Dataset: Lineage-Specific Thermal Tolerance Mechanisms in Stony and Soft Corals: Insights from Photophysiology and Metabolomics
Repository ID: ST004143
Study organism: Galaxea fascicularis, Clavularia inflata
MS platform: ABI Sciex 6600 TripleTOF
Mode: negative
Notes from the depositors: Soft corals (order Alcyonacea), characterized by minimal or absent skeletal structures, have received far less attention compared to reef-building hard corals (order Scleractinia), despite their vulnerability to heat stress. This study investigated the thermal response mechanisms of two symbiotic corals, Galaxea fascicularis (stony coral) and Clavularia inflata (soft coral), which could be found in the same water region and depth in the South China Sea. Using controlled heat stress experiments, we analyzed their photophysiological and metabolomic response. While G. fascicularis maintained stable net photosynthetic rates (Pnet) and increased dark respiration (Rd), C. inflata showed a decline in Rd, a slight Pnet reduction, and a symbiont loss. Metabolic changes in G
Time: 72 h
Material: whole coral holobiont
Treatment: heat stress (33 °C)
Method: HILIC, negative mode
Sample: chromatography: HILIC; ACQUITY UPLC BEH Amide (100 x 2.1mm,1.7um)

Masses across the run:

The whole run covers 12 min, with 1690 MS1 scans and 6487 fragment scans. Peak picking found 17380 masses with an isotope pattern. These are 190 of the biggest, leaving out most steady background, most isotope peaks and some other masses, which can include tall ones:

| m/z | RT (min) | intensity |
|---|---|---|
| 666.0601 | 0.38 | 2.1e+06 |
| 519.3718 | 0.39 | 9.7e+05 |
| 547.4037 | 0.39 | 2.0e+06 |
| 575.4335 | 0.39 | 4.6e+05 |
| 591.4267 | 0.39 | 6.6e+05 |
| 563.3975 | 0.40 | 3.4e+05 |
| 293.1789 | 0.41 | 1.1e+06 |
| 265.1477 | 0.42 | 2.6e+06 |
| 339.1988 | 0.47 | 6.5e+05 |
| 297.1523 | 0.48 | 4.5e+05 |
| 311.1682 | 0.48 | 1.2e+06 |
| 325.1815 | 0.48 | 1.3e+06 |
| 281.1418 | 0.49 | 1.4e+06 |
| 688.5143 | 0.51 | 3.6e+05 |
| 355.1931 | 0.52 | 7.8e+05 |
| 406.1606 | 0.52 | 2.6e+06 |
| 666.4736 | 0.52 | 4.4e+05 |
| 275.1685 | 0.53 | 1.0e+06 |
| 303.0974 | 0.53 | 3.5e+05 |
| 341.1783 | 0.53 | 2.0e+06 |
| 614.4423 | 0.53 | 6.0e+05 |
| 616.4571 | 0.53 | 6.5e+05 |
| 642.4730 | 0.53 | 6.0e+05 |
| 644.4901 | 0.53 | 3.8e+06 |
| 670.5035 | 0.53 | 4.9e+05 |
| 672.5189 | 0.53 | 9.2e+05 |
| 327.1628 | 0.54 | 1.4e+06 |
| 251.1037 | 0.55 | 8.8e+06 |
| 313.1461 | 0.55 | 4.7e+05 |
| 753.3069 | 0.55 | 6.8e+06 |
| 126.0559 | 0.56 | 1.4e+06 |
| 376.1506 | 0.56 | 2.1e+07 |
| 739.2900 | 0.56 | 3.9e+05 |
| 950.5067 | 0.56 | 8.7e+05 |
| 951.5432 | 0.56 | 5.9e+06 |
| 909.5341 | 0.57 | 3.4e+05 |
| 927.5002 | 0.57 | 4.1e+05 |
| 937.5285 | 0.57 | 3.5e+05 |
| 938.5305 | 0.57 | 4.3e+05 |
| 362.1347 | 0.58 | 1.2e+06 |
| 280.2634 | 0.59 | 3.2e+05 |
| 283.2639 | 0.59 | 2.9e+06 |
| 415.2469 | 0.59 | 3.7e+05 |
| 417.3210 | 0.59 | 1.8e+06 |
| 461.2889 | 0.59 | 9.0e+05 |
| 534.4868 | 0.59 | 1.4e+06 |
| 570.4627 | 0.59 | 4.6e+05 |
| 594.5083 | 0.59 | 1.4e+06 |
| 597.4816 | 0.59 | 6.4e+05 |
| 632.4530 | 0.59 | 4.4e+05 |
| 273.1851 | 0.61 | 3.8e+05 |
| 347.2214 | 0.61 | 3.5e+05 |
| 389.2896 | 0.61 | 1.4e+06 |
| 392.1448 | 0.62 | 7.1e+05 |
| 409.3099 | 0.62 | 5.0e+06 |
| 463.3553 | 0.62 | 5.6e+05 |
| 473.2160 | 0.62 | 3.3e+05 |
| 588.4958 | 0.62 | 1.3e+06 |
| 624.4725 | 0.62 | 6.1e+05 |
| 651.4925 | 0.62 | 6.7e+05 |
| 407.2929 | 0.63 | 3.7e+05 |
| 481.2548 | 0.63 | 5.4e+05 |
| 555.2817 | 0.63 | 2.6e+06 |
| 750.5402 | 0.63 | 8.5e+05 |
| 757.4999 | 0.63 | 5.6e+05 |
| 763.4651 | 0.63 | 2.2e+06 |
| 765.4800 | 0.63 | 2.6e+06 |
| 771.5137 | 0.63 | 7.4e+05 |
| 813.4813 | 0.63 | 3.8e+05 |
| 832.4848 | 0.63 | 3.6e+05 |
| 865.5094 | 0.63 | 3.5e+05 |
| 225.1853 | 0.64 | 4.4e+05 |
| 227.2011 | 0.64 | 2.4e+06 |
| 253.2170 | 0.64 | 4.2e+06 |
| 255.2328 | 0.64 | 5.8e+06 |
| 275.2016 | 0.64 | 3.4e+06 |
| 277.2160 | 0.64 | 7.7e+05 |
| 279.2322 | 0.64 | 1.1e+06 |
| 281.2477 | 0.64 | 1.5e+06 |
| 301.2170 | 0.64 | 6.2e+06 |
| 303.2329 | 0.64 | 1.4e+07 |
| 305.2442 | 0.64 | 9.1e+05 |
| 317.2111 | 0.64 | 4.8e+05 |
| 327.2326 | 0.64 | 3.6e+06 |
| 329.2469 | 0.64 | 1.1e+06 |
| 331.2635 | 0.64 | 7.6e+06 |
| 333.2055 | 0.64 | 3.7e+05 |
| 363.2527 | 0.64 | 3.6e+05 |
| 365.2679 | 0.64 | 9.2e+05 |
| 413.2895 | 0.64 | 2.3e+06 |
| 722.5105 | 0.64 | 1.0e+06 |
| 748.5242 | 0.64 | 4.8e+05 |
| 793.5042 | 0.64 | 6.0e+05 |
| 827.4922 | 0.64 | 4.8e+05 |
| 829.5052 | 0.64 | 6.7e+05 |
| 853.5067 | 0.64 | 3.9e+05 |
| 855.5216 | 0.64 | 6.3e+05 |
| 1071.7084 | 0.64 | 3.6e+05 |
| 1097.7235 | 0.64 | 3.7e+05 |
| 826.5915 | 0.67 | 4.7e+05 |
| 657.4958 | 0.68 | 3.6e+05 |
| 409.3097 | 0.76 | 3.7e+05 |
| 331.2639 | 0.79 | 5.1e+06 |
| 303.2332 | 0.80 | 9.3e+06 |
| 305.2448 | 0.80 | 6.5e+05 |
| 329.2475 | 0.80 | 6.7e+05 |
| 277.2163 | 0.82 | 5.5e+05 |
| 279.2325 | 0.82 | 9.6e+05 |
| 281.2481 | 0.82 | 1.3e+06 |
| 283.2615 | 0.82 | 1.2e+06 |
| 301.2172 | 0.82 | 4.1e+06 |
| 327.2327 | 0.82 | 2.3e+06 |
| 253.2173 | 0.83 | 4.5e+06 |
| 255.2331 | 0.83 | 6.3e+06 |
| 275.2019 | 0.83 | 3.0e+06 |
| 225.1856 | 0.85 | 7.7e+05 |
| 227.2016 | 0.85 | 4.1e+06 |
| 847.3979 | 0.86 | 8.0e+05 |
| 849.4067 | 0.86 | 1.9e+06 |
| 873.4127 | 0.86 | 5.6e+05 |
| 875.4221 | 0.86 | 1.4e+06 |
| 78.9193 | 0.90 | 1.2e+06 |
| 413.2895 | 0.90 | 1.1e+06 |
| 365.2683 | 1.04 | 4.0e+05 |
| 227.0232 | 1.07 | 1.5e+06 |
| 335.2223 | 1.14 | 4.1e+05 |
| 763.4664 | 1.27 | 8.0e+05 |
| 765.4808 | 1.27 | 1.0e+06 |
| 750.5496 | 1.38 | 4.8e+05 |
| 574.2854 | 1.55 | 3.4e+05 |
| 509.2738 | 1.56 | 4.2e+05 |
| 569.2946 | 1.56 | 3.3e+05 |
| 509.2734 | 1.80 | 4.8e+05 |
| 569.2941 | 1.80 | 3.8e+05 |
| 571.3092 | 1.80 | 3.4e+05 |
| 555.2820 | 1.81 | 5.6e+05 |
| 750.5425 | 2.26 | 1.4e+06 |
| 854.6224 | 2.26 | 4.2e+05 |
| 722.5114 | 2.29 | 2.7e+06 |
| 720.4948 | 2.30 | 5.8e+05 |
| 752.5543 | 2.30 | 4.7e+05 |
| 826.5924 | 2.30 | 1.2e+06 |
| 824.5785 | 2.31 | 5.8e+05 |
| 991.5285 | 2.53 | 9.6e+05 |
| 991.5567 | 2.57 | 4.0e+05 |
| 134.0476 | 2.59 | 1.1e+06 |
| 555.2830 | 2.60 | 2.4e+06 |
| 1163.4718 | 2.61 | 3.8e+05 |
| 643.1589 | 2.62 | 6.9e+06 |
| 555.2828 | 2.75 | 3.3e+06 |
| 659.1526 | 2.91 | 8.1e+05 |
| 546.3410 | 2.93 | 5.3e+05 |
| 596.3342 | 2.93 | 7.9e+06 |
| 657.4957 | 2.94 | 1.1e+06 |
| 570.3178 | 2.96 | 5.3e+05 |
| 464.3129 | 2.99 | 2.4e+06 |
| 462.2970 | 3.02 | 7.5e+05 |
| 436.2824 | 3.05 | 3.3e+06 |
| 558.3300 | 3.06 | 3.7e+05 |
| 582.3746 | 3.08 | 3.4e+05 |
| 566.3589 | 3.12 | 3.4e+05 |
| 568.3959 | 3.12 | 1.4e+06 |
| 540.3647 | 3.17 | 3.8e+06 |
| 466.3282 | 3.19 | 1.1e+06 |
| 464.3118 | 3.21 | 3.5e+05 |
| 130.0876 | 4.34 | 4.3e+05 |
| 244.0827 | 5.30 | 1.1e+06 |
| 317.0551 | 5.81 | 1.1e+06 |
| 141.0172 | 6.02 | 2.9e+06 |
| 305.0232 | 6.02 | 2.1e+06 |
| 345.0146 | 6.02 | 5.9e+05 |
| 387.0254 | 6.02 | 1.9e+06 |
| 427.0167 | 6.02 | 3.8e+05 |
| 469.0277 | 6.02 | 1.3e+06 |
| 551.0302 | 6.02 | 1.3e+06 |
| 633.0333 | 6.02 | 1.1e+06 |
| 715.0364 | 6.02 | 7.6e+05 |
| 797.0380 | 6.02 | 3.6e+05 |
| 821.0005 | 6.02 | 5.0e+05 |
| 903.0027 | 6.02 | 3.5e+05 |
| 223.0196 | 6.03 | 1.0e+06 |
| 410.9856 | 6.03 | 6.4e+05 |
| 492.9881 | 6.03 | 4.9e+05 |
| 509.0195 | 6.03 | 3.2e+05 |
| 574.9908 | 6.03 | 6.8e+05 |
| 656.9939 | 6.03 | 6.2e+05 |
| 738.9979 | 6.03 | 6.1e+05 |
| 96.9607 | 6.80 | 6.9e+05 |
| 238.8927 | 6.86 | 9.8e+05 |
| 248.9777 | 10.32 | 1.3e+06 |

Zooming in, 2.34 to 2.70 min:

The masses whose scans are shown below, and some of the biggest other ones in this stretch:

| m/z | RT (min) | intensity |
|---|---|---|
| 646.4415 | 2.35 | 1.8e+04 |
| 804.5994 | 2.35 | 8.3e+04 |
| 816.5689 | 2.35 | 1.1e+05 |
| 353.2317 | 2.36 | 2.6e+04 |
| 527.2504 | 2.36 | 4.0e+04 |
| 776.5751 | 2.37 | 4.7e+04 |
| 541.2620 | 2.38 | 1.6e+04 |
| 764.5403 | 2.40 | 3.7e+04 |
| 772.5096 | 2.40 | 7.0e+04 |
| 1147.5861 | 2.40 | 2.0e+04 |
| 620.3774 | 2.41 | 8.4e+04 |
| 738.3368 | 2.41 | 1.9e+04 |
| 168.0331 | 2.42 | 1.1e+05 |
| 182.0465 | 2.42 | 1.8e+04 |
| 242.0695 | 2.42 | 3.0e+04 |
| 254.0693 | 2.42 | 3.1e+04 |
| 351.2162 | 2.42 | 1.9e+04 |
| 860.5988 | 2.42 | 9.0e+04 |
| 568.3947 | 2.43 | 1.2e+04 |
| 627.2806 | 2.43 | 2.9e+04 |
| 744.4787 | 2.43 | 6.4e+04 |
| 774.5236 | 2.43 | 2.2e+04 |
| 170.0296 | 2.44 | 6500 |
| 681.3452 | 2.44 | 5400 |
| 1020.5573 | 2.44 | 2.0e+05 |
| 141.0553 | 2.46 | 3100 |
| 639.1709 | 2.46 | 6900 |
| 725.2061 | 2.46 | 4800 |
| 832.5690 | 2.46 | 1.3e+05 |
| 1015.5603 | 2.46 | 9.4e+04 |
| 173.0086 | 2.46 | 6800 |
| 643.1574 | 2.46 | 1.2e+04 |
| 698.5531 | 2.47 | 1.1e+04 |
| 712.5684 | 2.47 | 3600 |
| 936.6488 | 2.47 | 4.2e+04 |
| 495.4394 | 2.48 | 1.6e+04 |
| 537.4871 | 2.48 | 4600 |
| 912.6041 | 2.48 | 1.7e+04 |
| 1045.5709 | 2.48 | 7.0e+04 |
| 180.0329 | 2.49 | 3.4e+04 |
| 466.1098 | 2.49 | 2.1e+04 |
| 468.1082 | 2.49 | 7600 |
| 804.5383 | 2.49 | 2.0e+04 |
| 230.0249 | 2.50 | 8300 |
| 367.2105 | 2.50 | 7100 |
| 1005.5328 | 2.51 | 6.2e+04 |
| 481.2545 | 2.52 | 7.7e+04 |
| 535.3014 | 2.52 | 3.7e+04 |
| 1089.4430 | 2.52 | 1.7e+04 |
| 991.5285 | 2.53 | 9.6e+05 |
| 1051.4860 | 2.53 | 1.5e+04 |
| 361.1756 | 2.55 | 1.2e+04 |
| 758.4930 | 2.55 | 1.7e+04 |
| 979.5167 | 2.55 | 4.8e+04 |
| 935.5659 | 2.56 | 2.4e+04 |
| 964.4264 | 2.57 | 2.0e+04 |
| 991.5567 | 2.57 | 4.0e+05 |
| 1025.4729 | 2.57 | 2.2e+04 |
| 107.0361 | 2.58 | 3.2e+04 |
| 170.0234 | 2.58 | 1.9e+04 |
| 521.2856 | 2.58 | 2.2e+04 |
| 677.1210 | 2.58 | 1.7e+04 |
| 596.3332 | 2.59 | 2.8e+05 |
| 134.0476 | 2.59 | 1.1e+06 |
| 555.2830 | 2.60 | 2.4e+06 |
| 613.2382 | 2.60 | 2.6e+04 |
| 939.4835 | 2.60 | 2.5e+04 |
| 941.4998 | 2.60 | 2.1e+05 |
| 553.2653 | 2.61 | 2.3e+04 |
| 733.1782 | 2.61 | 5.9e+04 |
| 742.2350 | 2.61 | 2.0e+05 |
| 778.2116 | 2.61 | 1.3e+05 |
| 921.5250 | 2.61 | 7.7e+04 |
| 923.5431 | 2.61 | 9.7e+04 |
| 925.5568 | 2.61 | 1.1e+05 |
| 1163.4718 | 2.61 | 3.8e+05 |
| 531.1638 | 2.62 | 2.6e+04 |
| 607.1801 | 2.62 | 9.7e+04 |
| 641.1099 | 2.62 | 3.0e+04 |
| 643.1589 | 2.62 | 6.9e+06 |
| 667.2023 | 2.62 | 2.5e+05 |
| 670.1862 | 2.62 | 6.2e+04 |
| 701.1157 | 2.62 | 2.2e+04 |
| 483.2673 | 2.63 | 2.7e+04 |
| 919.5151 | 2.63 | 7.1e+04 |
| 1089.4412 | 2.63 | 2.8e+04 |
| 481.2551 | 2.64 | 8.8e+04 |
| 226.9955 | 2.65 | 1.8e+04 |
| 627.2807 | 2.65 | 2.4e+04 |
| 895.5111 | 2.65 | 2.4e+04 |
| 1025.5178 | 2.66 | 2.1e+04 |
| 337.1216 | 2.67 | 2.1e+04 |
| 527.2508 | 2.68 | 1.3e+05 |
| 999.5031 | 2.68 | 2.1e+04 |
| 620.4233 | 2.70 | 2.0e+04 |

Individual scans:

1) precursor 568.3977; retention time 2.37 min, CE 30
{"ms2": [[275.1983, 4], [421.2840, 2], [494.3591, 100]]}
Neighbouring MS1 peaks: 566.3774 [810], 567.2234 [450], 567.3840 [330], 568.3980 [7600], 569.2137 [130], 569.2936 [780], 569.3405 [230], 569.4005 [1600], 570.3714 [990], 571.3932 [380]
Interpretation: Likely formula C26H56NO6P ([M+CH3COO]-, ion C28H59NO8P-). (p = 0.76). Likely class: Glycerophospholipids. This scan alone may not settle the call.
Peak formulas, by exact mass: m/z 275.1983 C18H27O2-; m/z 494.3591 C25H53NO6P-

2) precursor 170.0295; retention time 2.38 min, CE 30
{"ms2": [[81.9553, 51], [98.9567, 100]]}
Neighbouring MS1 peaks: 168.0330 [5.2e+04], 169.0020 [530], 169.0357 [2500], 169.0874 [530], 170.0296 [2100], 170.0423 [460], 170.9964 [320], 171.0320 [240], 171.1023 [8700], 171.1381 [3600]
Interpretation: The ion is C4H10NO4S-. The selected precursor is its M+2 isotope peak.

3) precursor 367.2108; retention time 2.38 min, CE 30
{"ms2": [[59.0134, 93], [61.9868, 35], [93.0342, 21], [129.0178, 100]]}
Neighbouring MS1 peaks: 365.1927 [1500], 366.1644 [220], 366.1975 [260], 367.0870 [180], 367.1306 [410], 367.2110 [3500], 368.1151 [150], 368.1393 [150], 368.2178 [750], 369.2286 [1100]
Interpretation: Ion formula probably C20H31O6-. (p = 0.86).
Peak formulas, by exact mass: m/z 59.0134 C2H3O2-; m/z 93.0342 C6H5O-; m/z 129.0178 C5H5O4-

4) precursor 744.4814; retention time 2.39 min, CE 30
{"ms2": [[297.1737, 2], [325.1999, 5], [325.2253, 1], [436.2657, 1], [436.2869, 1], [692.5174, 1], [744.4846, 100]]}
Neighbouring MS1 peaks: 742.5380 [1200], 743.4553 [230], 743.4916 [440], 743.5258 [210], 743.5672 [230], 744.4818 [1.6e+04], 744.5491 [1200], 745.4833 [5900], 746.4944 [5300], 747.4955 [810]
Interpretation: Likely formula C39H72NO10P ([M-H]-, ion C39H71NO10P-). (p = 0.93). Likely class: Glycerophospholipids.
Peak formulas, by exact mass: m/z 325.1999 C18H29O5-; m/z 744.4846 precursor
Candidates for C39H72NO10P [M-H]-, with the chance of each: CCCCCCCCCCCCCCC=COCC(COP(=O)(O)OCCN)OC(=O)CC=CCC1C(O)CC(O)C1C=CC(O)CCCCC: 0.39; CCCCCCCCCCCCCCC=COC(COC(=O)CC=CCC1C(O)CC(O)C1C=CC(O)CCCCC)COP(=O)(O)OCCN: 0.37; something else: 0.24

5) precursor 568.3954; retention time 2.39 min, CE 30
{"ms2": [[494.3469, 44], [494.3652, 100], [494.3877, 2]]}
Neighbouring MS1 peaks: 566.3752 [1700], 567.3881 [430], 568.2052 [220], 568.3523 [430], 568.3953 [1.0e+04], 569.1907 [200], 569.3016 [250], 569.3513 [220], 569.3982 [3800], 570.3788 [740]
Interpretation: Ion formula probably C28H59NO8P-. This scan alone may not settle the call.

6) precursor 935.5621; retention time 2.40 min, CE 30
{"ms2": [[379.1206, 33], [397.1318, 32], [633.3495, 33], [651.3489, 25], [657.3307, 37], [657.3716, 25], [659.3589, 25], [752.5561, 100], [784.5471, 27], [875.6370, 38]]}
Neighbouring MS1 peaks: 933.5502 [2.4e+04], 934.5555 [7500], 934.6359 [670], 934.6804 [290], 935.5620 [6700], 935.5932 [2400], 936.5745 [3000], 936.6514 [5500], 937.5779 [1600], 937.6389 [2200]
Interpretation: Ion formula probably C51H84O13P-.

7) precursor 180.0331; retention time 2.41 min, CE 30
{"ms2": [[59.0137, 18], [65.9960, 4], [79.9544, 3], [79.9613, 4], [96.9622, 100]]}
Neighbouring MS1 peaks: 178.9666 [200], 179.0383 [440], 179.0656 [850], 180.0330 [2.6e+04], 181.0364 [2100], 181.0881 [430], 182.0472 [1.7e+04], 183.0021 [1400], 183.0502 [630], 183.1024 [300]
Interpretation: Ion formula probably C5H10NO4S-. This scan alone may not settle the call. Some main peaks are unassigned, so the spectrum may be mixed.

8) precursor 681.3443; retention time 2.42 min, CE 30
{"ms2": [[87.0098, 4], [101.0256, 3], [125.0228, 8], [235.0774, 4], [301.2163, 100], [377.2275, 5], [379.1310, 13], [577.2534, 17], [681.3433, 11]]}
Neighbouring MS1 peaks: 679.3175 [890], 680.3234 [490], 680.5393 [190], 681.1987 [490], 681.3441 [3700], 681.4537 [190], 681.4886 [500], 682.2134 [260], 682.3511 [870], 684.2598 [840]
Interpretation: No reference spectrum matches. Ranked ion formulas (unconfirmed): C42H49O8- 0.14.

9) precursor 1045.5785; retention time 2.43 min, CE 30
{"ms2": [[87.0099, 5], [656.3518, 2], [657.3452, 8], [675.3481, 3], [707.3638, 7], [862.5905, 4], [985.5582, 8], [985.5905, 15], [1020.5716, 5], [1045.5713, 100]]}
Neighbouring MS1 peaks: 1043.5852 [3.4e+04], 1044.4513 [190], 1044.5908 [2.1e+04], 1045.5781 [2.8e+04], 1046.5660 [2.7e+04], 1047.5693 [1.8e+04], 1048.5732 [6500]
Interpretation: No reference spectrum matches. No confident formula. Precursor loses C2H4O2 to 985.5582. Low-mass fragments fit 87.0099 C3H3O3-.

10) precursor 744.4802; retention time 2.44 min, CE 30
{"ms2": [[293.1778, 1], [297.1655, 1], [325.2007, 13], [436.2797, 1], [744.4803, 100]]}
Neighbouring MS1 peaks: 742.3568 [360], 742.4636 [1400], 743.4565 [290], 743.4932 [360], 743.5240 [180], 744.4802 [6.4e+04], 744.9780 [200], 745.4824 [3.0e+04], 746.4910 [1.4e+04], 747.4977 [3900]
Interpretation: Tentatively CCCCCCCCCCCCCCC=COCC(COP(=O)(O)OCCN)OC(=O)CC=CCC1C(O)CC(O)C1C=CC(O)CCCCC or a related isomer (C39H72NO10P, [M-H]-). (p = 0.51). Likely class: Glycerophospholipids.
Peak formulas, by exact mass: m/z 325.2007 C18H29O5-; m/z 436.2797 C21H43NO6P-; m/z 744.4803 precursor
Candidates for C39H72NO10P [M-H]-, with the chance of each: CCCCCCCCCCCCCCC=COCC(COP(=O)(O)OCCN)OC(=O)CC=CCC1C(O)CC(O)C1C=CC(O)CCCCC: 0.40; CCCCCCCCCCCCCCC=COC(COC(=O)CC=CCC1C(O)CC(O)C1C=CC(O)CCCCC)COP(=O)(O)OCCN: 0.37; something else: 0.23

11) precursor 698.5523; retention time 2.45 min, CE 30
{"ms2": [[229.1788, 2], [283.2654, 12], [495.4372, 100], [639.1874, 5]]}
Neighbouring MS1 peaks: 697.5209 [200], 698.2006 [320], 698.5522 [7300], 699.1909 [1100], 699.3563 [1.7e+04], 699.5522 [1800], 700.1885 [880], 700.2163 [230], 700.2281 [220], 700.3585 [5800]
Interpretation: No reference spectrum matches. Ranked ion formulas (unconfirmed): C40H76NO8- 0.63. If C40H76NO8-: assigned product ions: 495.4372 C31H59O4-, 283.2654 C18H35O2-.

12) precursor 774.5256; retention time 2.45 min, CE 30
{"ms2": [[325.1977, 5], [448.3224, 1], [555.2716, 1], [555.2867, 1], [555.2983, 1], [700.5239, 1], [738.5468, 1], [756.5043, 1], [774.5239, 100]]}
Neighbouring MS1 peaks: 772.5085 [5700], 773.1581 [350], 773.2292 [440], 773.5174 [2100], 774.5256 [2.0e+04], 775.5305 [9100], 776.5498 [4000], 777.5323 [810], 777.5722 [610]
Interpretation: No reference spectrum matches. No confident formula. Precursor loses HCl to 738.5468, C2H2O3 to 700.5239.

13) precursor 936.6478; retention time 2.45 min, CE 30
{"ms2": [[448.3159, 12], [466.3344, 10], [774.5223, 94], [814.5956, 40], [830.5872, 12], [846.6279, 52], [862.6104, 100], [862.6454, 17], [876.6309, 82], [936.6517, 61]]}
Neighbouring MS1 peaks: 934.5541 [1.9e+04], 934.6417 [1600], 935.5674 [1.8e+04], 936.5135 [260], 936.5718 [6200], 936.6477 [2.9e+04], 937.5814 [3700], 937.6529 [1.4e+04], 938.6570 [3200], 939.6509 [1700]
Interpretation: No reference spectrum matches. No confident formula. Precursor loses C2H4O2 to 876.6309, C2H2O3 to 862.6454.

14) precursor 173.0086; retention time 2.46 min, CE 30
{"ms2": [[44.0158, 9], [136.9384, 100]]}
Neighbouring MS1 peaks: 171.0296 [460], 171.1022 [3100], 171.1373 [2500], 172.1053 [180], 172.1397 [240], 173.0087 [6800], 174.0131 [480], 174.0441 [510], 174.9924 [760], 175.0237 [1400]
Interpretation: The ion is C6H5O6-. This scan alone may not settle the call. Some main peaks are unassigned, so the spectrum may be mixed.

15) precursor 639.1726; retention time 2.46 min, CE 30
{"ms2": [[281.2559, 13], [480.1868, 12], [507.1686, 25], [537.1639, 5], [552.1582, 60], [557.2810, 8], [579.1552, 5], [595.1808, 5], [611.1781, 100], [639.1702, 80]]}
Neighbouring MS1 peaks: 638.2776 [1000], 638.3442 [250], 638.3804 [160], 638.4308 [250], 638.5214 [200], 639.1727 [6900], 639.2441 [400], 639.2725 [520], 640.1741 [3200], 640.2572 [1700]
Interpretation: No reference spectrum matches. Ranked ion formulas (unconfirmed): C25H35O19- 0.51. The first would be C25H36O19 as [M-H]-. If C25H35O19-: fragment formulas: 611.1781 C24H35O18-, 595.1808 C24H35O17-, 579.1552 C23H31O17-, 507.1686 C21H31O14-. Precursor loses CO to 611.1781.

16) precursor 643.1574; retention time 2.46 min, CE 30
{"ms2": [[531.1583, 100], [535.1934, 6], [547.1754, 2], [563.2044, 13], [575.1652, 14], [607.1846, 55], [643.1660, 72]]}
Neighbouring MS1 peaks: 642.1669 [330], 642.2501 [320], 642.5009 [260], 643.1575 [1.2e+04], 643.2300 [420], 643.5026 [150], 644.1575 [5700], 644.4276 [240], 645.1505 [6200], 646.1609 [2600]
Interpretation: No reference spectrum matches. No confident formula. Precursor loses HCl to 607.1846, SO3 to 563.2044.

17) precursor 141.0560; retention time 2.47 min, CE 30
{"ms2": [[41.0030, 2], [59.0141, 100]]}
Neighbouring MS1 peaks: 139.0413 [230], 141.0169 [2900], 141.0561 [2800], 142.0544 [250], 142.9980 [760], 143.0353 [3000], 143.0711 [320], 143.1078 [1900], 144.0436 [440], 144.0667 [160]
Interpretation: Likely formula C7H10O3 ([M-H]-, ion C7H9O3-). (p = 0.87) The spectrum may be mixed.
Peak formulas, by exact mass: m/z 59.0141 C2H3O2-

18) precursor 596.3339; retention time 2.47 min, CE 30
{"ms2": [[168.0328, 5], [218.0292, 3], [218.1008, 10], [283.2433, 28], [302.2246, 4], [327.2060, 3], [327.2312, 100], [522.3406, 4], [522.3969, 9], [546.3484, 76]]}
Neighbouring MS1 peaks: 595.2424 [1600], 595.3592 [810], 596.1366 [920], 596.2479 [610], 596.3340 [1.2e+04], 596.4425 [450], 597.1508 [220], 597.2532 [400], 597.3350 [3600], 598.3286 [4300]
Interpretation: Tentatively LDGCC 22:6, CCC=CCC=CCC=CCC=CCC=CCC=CCCC(=O)OCC(O)COC(OCC[N+](C)(C)C)C(=O)[O-] or a related isomer (C32H51NO7, [M+Cl]-). (p = 0.51).
Peak formulas, by exact mass: m/z 218.1008 C9H16NO5-; m/z 283.2433 C21H31-; m/z 327.2312 C22H31O2-; m/z 546.3484 C31H48NO7-

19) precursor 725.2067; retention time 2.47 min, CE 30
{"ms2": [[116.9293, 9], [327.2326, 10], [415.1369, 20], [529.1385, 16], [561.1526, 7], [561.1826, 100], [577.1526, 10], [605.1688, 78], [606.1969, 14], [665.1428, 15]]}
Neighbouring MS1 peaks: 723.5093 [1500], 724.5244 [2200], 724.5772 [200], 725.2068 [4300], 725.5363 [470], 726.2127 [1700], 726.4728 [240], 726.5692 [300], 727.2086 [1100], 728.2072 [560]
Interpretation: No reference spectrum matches. Ranked ion formulas (unconfirmed): C36H37O16- 0.42.

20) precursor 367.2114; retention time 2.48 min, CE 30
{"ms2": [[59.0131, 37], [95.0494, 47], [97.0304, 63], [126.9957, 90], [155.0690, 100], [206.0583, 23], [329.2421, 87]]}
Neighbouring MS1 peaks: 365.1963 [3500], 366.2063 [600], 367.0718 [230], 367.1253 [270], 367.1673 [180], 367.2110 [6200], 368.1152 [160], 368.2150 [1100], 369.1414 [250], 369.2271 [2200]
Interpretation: Ion formula probably C20H31O6-. This scan alone may not settle the call. Some main peaks are unassigned, so the spectrum may be mixed.

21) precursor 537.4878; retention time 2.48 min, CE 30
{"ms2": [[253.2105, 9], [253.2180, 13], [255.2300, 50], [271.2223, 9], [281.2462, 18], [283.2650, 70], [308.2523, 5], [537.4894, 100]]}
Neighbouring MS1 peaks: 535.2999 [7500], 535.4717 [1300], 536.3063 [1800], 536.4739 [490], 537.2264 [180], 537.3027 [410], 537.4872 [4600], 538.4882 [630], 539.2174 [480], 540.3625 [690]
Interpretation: Tentatively Hexadecanoyl-8-hydroxyoctadecanoate ester, CCCCCCCCCCCCCCCC(=O)OC(CCCCCCCCCC)CCCCCCC(=O)O or a related isomer (C34H66O4, [M-H]-). (p = 0.52). Likely class: Fatty Acyls.
Peak formulas, by exact mass: m/z 253.2180 C16H29O2-; m/z 255.2300 C16H31O2-; m/z 281.2462 C18H33O2-; m/z 283.2650 C18H35O2-; m/z 537.4894 precursor

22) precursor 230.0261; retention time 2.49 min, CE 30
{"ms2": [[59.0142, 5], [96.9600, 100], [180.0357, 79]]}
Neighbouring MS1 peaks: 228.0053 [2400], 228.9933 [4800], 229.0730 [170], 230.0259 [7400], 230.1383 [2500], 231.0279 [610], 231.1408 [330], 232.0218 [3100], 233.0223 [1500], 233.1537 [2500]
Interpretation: Ion formula probably C6H13ClNO4S-. This ion alone may not settle the call. (p = 0.62).
Peak formulas, by exact mass: m/z 59.0142 C2H3O2-; m/z 96.9600 HO4S-

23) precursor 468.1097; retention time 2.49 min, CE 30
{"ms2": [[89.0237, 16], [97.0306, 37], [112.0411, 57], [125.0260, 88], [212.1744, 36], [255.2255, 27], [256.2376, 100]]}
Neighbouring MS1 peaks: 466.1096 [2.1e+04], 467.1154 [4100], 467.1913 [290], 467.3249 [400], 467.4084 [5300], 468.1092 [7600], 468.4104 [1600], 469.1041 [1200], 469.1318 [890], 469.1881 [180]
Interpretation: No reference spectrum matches. No confident formula. Low-mass fragments fit 112.0411 C5H6NO2-, 89.0237 C3H5O3-.

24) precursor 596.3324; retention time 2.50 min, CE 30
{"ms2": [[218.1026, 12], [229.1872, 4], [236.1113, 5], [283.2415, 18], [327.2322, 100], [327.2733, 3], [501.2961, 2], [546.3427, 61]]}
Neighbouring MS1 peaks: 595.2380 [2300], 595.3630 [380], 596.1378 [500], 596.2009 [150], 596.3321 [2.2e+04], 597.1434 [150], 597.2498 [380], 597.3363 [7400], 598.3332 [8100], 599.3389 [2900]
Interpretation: Tentatively LDGCC 22:6, CCC=CCC=CCC=CCC=CCC=CCC=CCCC(=O)OCC(O)COC(OCC[N+](C)(C)C)C(=O)[O-] or a related isomer (C32H51NO7, [M+Cl]-). (p = 0.52).
Peak formulas, by exact mass: m/z 218.1026 C9H16NO5-; m/z 236.1113 C9H18NO6-; m/z 283.2415 C21H31-; m/z 327.2322 C22H31O2-; m/z 546.3427 C31H48NO7-

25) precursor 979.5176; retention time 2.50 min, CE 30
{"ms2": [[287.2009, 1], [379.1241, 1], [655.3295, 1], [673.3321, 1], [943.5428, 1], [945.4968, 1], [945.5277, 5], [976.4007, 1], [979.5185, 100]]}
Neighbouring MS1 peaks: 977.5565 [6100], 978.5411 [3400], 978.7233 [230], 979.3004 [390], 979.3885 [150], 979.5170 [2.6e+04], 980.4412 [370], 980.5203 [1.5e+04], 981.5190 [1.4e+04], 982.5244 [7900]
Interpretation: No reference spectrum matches. No confident formula. Precursor loses H2S to 945.5277, HCl to 943.5428.

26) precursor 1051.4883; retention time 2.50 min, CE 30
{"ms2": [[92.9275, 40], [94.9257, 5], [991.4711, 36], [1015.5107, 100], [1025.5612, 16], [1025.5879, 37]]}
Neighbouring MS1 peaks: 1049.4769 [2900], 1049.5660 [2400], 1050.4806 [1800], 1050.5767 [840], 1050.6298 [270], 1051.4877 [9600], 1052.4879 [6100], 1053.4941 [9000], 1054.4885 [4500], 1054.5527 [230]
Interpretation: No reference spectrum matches. No confident formula. Precursor loses HCl to 1015.5107, C2H4O2 to 991.4711.

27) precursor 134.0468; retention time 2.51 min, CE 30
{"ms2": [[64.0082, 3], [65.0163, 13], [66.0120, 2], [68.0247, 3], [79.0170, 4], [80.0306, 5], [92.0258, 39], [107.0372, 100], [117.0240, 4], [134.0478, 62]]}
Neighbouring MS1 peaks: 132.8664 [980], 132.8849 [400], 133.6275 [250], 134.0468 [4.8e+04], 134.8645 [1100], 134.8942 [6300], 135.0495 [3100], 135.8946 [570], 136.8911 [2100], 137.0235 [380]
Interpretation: Adenine, C5H5N5, [M-H]-, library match (level 2). SMILES Nc1ncnc2nc[nH]c12 Isomers are not excluded. Compound class: Organoheterocyclic compounds > Imidazopyrimidines.
Peak formulas, by exact mass: m/z 92.0258 C4H2N3-; m/z 107.0372 C4H3N4-; m/z 134.0478 precursor

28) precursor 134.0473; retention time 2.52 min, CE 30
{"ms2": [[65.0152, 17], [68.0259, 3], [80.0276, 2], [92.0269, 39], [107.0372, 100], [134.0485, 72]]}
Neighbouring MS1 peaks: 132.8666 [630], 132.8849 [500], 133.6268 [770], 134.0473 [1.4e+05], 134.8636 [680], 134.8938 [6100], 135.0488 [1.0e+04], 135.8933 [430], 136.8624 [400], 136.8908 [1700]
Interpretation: [M-H]- of Adenine (C5H5N5); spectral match. Nc1ncnc2nc[nH]c12 Stereochemistry is not determined. Class: Organoheterocyclic compounds / Imidazopyrimidines.
Peak formulas, by exact mass: m/z 65.0152 C3HN2-; m/z 92.0269 C4H2N3-; m/z 107.0372 C4H3N4-; m/z 134.0485 precursor

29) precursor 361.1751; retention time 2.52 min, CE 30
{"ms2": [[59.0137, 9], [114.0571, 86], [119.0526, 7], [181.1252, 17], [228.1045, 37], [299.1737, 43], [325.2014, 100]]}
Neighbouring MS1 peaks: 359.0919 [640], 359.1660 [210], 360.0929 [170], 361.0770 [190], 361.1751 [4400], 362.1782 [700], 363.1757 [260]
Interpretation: Ion formula probably C19H25N2O5-. This scan alone may not settle the call.

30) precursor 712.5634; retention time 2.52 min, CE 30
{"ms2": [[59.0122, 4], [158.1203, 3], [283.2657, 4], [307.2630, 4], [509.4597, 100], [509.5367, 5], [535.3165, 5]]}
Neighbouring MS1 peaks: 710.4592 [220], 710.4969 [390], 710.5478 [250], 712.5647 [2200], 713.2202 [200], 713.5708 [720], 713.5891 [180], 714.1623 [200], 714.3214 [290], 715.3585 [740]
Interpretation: Ion formula probably C41H79NO6P-. This ion alone may not settle the call.

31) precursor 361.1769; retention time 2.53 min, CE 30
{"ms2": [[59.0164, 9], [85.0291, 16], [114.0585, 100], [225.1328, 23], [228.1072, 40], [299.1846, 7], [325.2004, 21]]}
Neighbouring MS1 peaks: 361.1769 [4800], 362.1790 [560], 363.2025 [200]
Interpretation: Ion formula probably C19H25N2O5-. This scan alone may not settle the call. Some main peaks are unassigned, so the spectrum may be mixed.

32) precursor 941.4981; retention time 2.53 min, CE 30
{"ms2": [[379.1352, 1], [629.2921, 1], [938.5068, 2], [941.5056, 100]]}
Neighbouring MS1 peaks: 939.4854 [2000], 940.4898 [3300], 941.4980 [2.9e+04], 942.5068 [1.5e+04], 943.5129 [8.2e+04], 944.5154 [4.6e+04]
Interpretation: Ion formula probably C49H79ClO13P-. This ion alone may not settle the call.

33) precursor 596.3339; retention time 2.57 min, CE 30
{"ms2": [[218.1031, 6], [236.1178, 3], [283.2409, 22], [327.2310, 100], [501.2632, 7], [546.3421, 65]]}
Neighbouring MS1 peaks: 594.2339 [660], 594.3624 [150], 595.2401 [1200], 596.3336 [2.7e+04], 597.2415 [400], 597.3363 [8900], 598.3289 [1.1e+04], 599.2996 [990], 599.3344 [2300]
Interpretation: Tentatively LDGCC 22:6, CCC=CCC=CCC=CCC=CCC=CCC=CCCC(=O)OCC(O)COC(OCC[N+](C)(C)C)C(=O)[O-] or a related isomer (C32H51NO7, [M+Cl]-). (p = 0.52).
Peak formulas, by exact mass: m/z 218.1031 C9H16NO5-; m/z 283.2409 C21H31-; m/z 327.2310 C22H31O2-; m/z 501.2632 C26H42ClO7-; m/z 546.3421 C31H48NO7-

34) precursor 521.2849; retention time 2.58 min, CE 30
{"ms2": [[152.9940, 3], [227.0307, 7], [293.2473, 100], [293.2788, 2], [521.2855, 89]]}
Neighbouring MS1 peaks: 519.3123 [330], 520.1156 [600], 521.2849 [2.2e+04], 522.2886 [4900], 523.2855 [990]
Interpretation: Likely formula C25H47O9P ([M-H]-, ion C25H46O9P-). (p = 0.99). Likely class: Glycerophospholipids.
Peak formulas, by exact mass: m/z 227.0307 C6H12O7P-; m/z 293.2473 C19H33O2-; m/z 521.2855 precursor

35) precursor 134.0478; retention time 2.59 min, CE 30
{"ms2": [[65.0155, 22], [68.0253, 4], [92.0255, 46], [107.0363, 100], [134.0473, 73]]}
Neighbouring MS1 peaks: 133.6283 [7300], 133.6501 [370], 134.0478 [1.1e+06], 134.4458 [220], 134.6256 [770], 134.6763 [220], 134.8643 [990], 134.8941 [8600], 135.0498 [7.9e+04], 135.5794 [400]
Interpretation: C5H5N5, seen as [M-H]-. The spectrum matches Adenine, Nc1ncnc2nc[nH]c12 (MSI level 2). Regioisomers cannot be ruled out by MS2. (Imidazopyrimidines).
Peak formulas, by exact mass: m/z 65.0155 C3HN2-; m/z 92.0255 C4H2N3-; m/z 107.0363 C4H3N4-; m/z 134.0473 precursor

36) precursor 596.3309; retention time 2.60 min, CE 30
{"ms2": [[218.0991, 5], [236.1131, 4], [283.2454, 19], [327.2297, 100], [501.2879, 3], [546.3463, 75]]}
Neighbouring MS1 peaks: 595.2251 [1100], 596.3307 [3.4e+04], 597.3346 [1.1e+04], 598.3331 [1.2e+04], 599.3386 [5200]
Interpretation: Tentatively LDGCC 22:6, CCC=CCC=CCC=CCC=CCC=CCC=CCCC(=O)OCC(O)COC(OCC[N+](C)(C)C)C(=O)[O-] or a related isomer (C32H51NO7, [M+Cl]-). (p = 0.52).
Peak formulas, by exact mass: m/z 218.0991 C16H12N-; m/z 236.1131 C9H18NO6-; m/z 283.2454 C21H31-; m/z 327.2297 C22H31O2-; m/z 546.3463 C31H48NO7-

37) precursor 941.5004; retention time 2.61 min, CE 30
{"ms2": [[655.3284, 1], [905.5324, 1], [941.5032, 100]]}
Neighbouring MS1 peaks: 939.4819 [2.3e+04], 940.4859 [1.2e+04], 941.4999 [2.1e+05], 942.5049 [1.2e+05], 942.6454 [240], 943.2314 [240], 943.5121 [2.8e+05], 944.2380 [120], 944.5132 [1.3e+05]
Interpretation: Ion formula probably C49H79ClO13P-. This ion alone may not settle the call.

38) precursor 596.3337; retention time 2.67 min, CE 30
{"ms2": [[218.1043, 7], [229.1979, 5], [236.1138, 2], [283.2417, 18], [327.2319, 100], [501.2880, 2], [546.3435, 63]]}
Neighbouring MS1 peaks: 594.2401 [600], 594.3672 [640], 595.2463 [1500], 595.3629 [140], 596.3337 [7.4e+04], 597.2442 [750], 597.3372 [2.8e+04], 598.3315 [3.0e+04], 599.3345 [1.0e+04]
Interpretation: Tentatively LDGCC 22:6, CCC=CCC=CCC=CCC=CCC=CCC=CCCC(=O)OCC(O)COC(OCC[N+](C)(C)C)C(=O)[O-] or a related isomer (C32H51NO7, [M+Cl]-). (p = 0.52).
Peak formulas, by exact mass: m/z 218.1043 C9H16NO5-; m/z 229.1979 C17H25-; m/z 283.2417 C21H31-; m/z 327.2319 C22H31O2-; m/z 546.3435 C31H48NO7-

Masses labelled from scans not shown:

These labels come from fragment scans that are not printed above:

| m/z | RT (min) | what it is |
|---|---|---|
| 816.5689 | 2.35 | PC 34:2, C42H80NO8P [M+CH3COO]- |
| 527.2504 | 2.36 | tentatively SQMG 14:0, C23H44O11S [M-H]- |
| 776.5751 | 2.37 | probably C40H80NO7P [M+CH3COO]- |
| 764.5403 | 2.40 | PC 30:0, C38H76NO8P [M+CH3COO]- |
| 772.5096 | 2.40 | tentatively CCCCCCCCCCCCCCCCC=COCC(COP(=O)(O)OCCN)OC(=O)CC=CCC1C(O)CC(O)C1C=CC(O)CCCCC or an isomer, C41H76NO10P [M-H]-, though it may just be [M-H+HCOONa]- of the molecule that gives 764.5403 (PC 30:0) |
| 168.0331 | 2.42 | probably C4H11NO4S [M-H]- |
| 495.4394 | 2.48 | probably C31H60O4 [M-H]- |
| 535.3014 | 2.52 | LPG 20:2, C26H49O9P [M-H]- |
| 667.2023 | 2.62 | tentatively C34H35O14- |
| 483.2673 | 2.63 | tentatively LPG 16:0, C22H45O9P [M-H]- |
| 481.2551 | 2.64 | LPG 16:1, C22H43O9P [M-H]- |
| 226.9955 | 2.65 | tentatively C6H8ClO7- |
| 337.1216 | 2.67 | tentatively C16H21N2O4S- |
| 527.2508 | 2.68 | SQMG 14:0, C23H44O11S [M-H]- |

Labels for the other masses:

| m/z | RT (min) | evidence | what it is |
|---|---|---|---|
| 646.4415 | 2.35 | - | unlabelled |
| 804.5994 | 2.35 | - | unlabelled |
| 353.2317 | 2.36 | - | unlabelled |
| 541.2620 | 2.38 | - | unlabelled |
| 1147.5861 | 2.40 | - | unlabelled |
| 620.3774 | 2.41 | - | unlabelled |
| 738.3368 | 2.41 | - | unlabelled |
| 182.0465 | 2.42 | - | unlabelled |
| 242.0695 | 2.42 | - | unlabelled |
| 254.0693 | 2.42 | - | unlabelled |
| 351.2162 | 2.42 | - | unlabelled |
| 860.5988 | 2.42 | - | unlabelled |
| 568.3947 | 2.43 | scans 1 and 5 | probably C26H56NO6P [M+CH3COO]- |
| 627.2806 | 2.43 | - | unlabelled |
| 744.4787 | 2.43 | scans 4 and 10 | tentatively CCCCCCCCCCCCCCC=COCC(COP(=O)(O)OCCN)OC(=O)CC=CCC1C(O)CC(O)C1C=CC(O)CCCCC or an isomer, C39H72NO10P [M-H]- |
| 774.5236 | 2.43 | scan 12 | unlabelled |
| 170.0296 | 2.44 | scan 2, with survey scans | probably an isotope peak of 168.0331 |
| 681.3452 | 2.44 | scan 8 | unlabelled |
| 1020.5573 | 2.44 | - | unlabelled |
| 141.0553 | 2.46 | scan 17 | probably C7H10O3 [M-H]- (the spectrum may be mixed) |
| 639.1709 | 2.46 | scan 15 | unlabelled |
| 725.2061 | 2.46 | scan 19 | unlabelled |
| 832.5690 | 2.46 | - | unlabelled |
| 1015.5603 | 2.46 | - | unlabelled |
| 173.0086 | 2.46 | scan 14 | probably C6H5O6- (the spectrum may be mixed) |
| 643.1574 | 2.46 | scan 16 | unlabelled |
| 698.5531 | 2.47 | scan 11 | unlabelled |
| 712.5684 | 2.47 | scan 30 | tentatively C41H79NO6P- |
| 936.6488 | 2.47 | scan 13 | unlabelled |
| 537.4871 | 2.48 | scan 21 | tentatively Hexadecanoyl-8-hydroxyoctadecanoate ester or an isomer, C34H66O4 [M-H]- |
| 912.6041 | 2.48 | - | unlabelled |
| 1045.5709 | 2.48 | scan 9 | unlabelled |
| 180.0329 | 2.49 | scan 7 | tentatively C5H10NO4S- (the spectrum may be mixed) |
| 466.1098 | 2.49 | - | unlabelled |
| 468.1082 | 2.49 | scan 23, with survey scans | probably an isotope peak of 466.1098 |
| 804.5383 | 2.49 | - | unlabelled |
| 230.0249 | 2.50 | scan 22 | tentatively C6H13ClNO4S- |
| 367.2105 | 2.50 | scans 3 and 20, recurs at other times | tentatively C20H31O6- (perhaps background, or a peak's tail) |
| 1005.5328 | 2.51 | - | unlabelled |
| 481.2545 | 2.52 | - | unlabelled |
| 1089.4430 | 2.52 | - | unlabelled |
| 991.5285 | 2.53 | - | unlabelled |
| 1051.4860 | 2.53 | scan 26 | unlabelled |
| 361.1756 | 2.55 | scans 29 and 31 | tentatively C19H25N2O5- |
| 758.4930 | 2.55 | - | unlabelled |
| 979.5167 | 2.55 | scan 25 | unlabelled |
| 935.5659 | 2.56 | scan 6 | tentatively C51H84O13P- |
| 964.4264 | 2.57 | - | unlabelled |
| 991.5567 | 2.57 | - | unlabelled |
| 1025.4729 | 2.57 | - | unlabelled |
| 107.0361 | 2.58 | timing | probably an in-source fragment of the molecule that gives 134.0476 (putatively Adenine) |
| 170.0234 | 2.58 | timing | probably [M+Cl]- of the molecule that gives 134.0476 (putatively Adenine) |
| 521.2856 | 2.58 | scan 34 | probably C25H47O9P [M-H]- |
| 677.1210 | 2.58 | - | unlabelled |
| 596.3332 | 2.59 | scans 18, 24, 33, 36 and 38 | tentatively LDGCC 22:6 or an isomer, C32H51NO7 [M+Cl]- |
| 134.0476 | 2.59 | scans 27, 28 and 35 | putatively Adenine, C5H5N5 [M-H]- |
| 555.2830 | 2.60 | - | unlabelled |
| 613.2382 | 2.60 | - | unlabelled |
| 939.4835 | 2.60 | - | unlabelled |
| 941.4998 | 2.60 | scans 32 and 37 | tentatively C49H79ClO13P- |
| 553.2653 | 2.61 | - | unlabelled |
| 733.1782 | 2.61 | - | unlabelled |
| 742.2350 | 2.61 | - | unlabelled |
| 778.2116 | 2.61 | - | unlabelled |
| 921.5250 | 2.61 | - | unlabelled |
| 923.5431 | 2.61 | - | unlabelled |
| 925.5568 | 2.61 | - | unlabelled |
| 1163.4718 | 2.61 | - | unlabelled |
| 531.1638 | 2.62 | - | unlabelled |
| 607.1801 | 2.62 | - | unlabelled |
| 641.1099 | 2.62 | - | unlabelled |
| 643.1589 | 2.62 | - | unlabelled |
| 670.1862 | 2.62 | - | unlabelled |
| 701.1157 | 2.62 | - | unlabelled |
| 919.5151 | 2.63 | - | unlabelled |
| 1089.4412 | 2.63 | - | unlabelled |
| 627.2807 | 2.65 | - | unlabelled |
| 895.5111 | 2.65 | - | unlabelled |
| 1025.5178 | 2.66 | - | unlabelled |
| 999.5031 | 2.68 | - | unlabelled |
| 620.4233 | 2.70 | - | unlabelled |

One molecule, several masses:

- At 2.59 min, 3 masses probably come from one molecule, putatively Adenine (C5H5N5): 134.0476 [M-H]-, 170.0234 [M+Cl]- and 107.0361 fragment.